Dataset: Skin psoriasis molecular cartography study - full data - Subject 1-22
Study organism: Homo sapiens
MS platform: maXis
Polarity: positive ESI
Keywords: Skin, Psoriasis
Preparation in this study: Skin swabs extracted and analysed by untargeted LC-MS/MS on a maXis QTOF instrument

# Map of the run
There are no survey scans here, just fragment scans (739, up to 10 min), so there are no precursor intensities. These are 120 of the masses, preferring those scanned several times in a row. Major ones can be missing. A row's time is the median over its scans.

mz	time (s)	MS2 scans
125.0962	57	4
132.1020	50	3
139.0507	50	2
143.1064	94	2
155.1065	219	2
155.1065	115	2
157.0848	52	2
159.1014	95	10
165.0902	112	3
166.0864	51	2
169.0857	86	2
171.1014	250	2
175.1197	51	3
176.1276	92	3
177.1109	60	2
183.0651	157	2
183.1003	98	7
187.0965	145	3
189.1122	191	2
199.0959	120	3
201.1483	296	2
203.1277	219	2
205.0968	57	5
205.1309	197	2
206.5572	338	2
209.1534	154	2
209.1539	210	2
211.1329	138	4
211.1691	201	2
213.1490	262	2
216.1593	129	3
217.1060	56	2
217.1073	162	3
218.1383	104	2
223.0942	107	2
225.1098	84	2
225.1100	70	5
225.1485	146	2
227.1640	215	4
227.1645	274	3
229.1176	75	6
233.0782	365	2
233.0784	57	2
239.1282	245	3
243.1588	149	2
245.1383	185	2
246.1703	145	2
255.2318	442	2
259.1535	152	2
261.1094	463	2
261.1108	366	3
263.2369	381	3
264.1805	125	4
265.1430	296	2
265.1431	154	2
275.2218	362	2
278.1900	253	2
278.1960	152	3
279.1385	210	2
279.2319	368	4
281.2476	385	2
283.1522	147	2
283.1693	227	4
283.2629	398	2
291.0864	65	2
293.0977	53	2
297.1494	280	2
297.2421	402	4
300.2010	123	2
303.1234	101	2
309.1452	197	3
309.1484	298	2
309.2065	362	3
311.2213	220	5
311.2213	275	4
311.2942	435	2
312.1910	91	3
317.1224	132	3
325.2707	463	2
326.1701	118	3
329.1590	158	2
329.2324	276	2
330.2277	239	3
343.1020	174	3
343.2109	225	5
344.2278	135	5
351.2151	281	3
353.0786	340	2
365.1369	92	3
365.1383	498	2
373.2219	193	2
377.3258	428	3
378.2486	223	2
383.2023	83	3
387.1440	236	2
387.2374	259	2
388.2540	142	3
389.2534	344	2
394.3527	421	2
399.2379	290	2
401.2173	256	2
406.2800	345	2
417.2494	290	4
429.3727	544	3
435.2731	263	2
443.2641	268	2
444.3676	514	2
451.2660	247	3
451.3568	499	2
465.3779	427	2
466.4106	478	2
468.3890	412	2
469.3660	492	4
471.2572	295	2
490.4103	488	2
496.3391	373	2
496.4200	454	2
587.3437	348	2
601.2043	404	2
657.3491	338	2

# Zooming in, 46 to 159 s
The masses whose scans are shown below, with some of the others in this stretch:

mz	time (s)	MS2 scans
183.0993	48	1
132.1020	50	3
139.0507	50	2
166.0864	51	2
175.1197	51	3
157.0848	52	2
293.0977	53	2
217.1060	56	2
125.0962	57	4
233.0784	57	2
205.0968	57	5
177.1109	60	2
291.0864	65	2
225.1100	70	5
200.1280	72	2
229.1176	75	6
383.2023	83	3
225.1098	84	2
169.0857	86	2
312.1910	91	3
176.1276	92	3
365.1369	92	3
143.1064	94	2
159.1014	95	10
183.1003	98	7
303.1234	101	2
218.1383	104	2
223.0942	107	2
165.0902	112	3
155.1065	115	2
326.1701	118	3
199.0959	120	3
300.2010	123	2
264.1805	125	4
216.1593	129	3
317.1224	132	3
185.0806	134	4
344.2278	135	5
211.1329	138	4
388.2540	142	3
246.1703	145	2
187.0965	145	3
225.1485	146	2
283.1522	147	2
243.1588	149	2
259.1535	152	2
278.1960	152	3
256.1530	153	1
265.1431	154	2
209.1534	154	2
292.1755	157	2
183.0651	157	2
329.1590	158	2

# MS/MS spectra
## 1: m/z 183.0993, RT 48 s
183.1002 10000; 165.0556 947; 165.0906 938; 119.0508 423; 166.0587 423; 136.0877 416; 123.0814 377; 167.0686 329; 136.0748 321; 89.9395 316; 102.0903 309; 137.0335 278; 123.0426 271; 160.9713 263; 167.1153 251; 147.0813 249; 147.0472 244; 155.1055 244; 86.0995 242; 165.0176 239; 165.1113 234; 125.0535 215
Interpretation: Neutral losses: CO to 155.1055. No confident formula. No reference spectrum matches.

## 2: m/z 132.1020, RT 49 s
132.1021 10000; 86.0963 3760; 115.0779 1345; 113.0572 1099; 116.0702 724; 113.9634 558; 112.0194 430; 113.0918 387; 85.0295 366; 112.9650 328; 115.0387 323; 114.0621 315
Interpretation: C6H14NO2+; most likely C6H13NO2 as [M+H]+. No structure assigned. (p = 0.71). Likely class: Carboxylic acids and derivatives.
Candidates for C6H13NO2 [M+H]+, with the chance of each:
  Leucine, CC(C)CC(N)C(=O)O (0.17)
  Isoleucine, CCC(C)C(N)C(=O)O (0.04)
  none of these (0.79)
Peak formulas, by exact mass:
  86.0963 C5H12N+ (loss of CH2O2)
  116.0702 C5H10NO2+ (loss of CH4)
  132.1021 precursor

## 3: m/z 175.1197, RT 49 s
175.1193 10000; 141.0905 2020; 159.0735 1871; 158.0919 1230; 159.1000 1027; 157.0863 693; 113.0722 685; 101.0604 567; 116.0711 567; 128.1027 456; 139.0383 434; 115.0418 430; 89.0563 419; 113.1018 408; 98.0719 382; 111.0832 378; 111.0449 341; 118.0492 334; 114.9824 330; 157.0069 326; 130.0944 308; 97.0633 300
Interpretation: The ion is C6H15N4O2+. A better scan would help confirm this.

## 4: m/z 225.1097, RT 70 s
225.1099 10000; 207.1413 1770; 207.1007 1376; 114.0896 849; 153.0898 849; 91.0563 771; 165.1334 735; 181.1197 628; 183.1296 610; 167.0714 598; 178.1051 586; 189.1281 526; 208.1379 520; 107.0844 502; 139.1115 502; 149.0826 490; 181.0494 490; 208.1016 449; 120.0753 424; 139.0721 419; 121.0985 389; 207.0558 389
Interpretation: Best ion formula, uncertain: C10H18NaO4+. The call may need more than this one scan.

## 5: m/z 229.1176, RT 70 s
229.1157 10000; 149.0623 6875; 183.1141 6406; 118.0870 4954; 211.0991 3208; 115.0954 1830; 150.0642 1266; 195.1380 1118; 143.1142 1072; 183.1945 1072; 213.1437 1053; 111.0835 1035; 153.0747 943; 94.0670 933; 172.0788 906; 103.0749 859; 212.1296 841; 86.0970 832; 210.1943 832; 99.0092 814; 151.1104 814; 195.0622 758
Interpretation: Small ions: 118.0870 C5H12NO2+, 86.0970 C5H12N+. No confident formula. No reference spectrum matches.

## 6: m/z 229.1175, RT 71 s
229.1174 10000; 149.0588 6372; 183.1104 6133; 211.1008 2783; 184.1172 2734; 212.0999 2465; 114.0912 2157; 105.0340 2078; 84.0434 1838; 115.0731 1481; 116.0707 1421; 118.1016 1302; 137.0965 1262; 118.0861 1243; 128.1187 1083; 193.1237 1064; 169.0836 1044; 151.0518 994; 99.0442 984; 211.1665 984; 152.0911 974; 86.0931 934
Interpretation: The ion is C10H17N2O4+. A better scan would help confirm this.

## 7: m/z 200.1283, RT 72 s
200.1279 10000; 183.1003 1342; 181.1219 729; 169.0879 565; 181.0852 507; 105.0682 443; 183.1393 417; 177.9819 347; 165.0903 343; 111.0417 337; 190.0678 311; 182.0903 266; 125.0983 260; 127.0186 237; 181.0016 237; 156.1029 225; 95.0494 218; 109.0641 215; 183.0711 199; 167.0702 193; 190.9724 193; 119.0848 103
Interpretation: The ion is C10H18NO3+.

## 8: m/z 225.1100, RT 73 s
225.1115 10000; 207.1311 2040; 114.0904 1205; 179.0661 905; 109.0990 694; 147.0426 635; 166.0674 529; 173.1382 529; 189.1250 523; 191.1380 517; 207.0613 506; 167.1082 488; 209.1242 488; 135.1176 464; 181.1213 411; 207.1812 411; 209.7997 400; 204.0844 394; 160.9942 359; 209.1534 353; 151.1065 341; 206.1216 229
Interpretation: Neutral losses: CO2 to 181.1213. Small ions: 173.1382 C7H17N4O+. No confident formula. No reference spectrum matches.

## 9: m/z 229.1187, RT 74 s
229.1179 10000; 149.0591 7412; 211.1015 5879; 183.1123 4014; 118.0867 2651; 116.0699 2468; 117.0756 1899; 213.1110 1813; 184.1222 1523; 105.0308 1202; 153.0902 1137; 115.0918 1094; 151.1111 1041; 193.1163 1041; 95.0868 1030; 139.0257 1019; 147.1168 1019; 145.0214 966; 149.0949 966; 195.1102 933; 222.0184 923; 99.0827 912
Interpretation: Best ion formula, uncertain: C10H17N2O4+. A better scan would help confirm this.

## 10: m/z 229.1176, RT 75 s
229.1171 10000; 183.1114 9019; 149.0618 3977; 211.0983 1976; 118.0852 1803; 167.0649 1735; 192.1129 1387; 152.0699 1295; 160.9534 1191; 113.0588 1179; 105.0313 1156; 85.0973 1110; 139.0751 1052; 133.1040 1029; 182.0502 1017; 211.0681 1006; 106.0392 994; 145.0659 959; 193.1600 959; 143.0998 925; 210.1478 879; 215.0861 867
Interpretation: Best ion formula, uncertain: C10H17N2O4+.

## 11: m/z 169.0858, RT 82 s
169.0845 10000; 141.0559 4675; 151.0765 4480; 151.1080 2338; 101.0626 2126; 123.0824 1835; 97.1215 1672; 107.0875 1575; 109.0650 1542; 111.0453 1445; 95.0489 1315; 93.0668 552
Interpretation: The ion is C9H13O3+. A better scan would help confirm this.

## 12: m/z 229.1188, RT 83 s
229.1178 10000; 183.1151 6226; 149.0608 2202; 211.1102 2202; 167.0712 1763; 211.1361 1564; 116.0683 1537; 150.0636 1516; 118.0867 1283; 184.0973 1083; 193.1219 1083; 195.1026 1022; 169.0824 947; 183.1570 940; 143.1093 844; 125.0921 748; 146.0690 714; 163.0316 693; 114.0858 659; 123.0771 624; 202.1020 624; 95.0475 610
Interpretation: The ion is C10H17N2O4+. A better scan would help confirm this.

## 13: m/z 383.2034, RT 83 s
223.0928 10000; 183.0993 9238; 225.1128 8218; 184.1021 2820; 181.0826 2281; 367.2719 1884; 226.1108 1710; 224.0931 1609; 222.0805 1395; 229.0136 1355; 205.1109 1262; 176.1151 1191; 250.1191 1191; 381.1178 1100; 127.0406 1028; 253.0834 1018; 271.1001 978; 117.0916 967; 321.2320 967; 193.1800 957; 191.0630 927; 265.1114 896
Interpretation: Small ions: 117.0916 C6H13O2+. No confident formula. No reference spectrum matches.

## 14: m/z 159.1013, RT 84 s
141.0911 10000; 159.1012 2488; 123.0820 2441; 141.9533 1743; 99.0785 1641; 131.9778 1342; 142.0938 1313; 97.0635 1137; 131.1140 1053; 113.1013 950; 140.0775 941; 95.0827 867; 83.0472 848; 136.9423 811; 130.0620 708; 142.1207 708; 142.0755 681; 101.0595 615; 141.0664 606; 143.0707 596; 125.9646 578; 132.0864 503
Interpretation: C8H15O3+; most likely C8H14O3 as [M+H]+. No structure assigned. (p = 0.71).
Peak formulas, by exact mass:
  97.0635 C6H9O+ (loss of C2H6O2)
  101.0595 C5H9O2+ (loss of C3H6O)
  141.0911 C8H13O2+ (loss of H2O)
  143.0707 C7H11O3+ (loss of CH4)
  159.1012 precursor

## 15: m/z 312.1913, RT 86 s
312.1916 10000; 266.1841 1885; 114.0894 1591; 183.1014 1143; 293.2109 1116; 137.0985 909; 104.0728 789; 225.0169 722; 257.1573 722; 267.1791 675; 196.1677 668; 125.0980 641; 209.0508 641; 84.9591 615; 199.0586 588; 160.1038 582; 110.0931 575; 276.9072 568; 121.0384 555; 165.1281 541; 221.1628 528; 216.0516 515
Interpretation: Neutral losses: CH2O2 to 266.1841. Small ions: 165.1281 C11H17O+. No confident formula. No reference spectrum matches.

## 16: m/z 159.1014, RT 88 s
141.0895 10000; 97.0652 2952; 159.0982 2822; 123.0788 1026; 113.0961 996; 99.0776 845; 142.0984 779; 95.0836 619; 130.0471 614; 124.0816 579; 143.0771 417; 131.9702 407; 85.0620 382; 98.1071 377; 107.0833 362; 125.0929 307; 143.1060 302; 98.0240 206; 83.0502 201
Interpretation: The ion is C8H15O3+. A better scan would help confirm this.

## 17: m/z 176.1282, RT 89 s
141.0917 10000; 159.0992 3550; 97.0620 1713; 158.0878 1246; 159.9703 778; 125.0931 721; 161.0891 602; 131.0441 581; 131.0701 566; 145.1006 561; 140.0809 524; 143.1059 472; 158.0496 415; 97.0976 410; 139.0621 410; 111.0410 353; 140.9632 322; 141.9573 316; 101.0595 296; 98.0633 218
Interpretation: Comes out with scan 14, and together they fit one molecule, C8H14O3, as [M+H]+ there and [M+NH4]+ here. The ion is then C8H18NO3+.
Peak formulas, by exact mass:
  131.0701 C6H11O3+ (loss of C2H7N)
  141.0917 C8H13O2+ (loss of H2O + NH3)

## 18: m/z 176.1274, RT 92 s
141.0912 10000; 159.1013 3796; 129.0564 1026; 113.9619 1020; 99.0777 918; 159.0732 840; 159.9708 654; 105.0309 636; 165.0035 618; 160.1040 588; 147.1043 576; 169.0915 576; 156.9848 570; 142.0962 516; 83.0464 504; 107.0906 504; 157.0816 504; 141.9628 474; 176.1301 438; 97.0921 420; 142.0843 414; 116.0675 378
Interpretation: Comes out with scan 14, and together they fit one molecule, C8H14O3, as [M+H]+ there and [M+NH4]+ here. So this ion is probably C8H18NO3+.
Peak formulas, by exact mass:
  141.0912 C8H13O2+ (loss of H2O + NH3)
  159.1013 C8H15O3+ (loss of NH3)

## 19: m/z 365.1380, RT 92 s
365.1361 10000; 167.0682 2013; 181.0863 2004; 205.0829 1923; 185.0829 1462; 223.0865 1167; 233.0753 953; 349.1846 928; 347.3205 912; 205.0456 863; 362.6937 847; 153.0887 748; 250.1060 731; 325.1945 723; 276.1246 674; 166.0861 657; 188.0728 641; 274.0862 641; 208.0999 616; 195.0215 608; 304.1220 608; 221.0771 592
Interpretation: Best ion formula, uncertain: C20H22NaO5+. Another ion of the same compound would help confirm this.

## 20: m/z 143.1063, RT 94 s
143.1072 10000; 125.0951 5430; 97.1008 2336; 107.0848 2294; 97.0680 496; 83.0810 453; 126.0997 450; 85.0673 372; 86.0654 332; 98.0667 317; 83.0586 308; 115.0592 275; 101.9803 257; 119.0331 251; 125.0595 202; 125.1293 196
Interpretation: C8H15O2+; most likely C8H14O2 as [M+H]+. No structure assigned. A better scan would help confirm this. (p = 0.92).
Candidates for C8H14O2 [M+H]+, with the chance of each:
  gamma-Octanolactone, CCCCC1CCC(=O)O1 (0.09)
  3,6-Octanedione, CCC(=O)CCC(=O)CC (0.04)
  6-methylheptane-2,5-dione, CC(=O)CCC(=O)C(C)C (0.03)
  3-methylheptane-2,6-dione, CC(=O)CCC(C)C(C)=O (0.03)
  2,5-Octanedione, CCCC(=O)CCC(C)=O (0.03)
  none of these (0.78)
Peak formulas, by exact mass:
  97.1008 C7H13+ (loss of CH2O2)
  107.0848 C8H11+ (loss of 2 H2O)
  125.0951 C8H13O+ (loss of H2O)
  143.1072 precursor

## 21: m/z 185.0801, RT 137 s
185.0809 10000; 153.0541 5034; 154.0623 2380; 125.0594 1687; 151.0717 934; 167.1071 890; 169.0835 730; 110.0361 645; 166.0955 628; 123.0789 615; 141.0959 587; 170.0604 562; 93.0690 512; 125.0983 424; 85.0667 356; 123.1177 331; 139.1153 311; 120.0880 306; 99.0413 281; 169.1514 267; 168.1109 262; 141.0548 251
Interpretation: C9H13O4+; most likely C9H12O4 as [M+H]+. No structure assigned. (p = 0.91).
Candidates for C9H12O4 [M+H]+, with the chance of each:
  3,4,5-Trimethoxyphenol, COc1cc(O)cc(OC)c1OC (0.25)
  2,4,5-trimethoxyphenol, COc1cc(OC)c(OC)cc1O (0.05)
  2,4,6-Trimethoxyphenol, COc1cc(OC)c(O)c(OC)c1 (0.05)
  2,3,5-trimethoxyphenol, COc1cc(O)c(OC)c(OC)c1 (0.05)
  none of these (0.60)
Peak formulas, by exact mass:
  93.0690 C7H9+ (loss of C2H4O4)
  110.0361 C6H6O2+•
  125.0594 C7H9O2+ (loss of C2H4O2)
  141.0548 C7H9O3+ (loss of C2H4O)
  153.0541 C8H9O3+ (loss of CH4O)
  154.0623 C8H10O3+•
  185.0809 precursor

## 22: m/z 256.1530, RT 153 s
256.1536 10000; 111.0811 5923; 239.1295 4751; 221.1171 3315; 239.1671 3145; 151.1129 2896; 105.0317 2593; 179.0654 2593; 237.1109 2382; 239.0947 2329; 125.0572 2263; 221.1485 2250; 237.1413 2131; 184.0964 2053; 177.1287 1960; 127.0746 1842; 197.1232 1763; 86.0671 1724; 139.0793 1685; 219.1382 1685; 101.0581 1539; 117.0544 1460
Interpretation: Neutral losses: H2O + NH3 to 221.1171. Small ions: 117.0544 C5H9O3+, 111.0811 C7H11O+. No confident formula. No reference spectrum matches.

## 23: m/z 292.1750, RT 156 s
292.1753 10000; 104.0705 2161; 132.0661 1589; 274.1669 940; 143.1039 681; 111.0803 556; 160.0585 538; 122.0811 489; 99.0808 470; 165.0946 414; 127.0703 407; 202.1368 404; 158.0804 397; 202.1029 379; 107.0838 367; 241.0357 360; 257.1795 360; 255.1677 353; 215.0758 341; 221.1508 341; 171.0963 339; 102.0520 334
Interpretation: Best ion formula, uncertain: C13H26NO6+.

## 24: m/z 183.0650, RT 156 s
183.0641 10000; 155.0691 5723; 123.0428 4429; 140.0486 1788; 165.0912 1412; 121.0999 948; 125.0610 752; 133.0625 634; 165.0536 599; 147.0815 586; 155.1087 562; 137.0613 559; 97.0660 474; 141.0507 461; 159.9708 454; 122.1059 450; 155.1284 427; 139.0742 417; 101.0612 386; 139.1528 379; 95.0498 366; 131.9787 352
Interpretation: C9H11O4+; most likely C9H10O4 as [M+H]+. No structure assigned. (p = 0.96).
Candidates for C9H10O4 [M+H]+, with the chance of each:
  Syringaldehyde, COc1cc(C=O)cc(OC)c1O (0.25)
  2-hydroxy-4,6-dimethoxybenzaldehyde, COc1cc(O)c(C=O)c(OC)c1 (0.07)
  2,2-dimethoxycyclohepta-4,6-diene-1,3-dione, COC1(OC)C(=O)C=CC=CC1=O (0.05)
  none of these (0.63)
Peak formulas, by exact mass:
  95.0498 C6H7O+ (loss of C3H4O3)
  123.0428 C7H7O2+ (loss of C2H4O2)
  139.0742 C8H11O2+ (loss of CO2)
  155.0691 C8H11O3+ (loss of CO)
  165.0536 C9H9O3+ (loss of H2O)
  183.0641 precursor

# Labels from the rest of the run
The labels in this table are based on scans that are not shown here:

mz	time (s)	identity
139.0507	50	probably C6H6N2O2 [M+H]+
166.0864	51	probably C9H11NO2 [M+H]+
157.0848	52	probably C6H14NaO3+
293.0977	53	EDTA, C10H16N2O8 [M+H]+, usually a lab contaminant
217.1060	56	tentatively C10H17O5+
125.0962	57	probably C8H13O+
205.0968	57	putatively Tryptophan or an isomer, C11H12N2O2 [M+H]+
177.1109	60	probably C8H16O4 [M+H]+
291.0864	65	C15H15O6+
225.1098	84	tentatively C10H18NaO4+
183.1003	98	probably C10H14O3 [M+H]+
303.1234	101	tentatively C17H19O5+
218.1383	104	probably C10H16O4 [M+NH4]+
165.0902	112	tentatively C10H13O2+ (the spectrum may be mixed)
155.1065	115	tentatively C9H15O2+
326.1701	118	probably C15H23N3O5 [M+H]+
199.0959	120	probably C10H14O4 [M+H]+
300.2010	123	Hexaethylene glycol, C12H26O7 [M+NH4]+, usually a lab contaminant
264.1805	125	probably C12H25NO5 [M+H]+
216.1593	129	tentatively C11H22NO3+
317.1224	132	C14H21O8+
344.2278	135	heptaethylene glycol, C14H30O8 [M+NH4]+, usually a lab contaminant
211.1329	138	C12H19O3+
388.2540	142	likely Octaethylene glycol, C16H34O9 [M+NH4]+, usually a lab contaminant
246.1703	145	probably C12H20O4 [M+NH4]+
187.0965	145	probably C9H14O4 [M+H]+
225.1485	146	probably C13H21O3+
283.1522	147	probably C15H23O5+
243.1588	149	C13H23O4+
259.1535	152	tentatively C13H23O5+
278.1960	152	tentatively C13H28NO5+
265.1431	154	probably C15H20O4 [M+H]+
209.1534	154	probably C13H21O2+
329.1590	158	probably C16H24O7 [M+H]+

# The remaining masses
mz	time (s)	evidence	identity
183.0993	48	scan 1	unlabelled
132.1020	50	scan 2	probably C6H13NO2 [M+H]+
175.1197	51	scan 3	probably C6H15N4O2+
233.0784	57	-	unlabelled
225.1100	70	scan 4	tentatively C10H18NaO4+
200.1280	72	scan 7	probably C10H18NO3+
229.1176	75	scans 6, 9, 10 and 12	probably C10H17N2O4+
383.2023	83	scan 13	unlabelled
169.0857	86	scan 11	probably C9H13O3+
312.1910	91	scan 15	unlabelled
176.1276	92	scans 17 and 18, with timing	probably [M+NH4]+ of the molecule that gives 159.1014 (C8H14O3)
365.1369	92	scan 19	tentatively C20H22NaO5+
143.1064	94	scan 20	probably C8H14O2 [M+H]+
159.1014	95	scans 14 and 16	probably C8H14O3 [M+H]+
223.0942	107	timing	probably [M+Na]+ of the molecule that gives 218.1383 (C10H16O4)
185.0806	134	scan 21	probably C9H12O4 [M+H]+
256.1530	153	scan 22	unlabelled
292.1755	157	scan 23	tentatively C13H26NO6+
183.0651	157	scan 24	probably C9H10O4 [M+H]+

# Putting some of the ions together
- At 95 s, 2 masses probably come from one molecule, C8H14O3: 159.1014 [M+H]+ and 176.1276 [M+NH4]+.
- At 104 s, 2 masses probably come from one molecule, C10H16O4: 218.1383 [M+NH4]+ and 223.0942 [M+Na]+.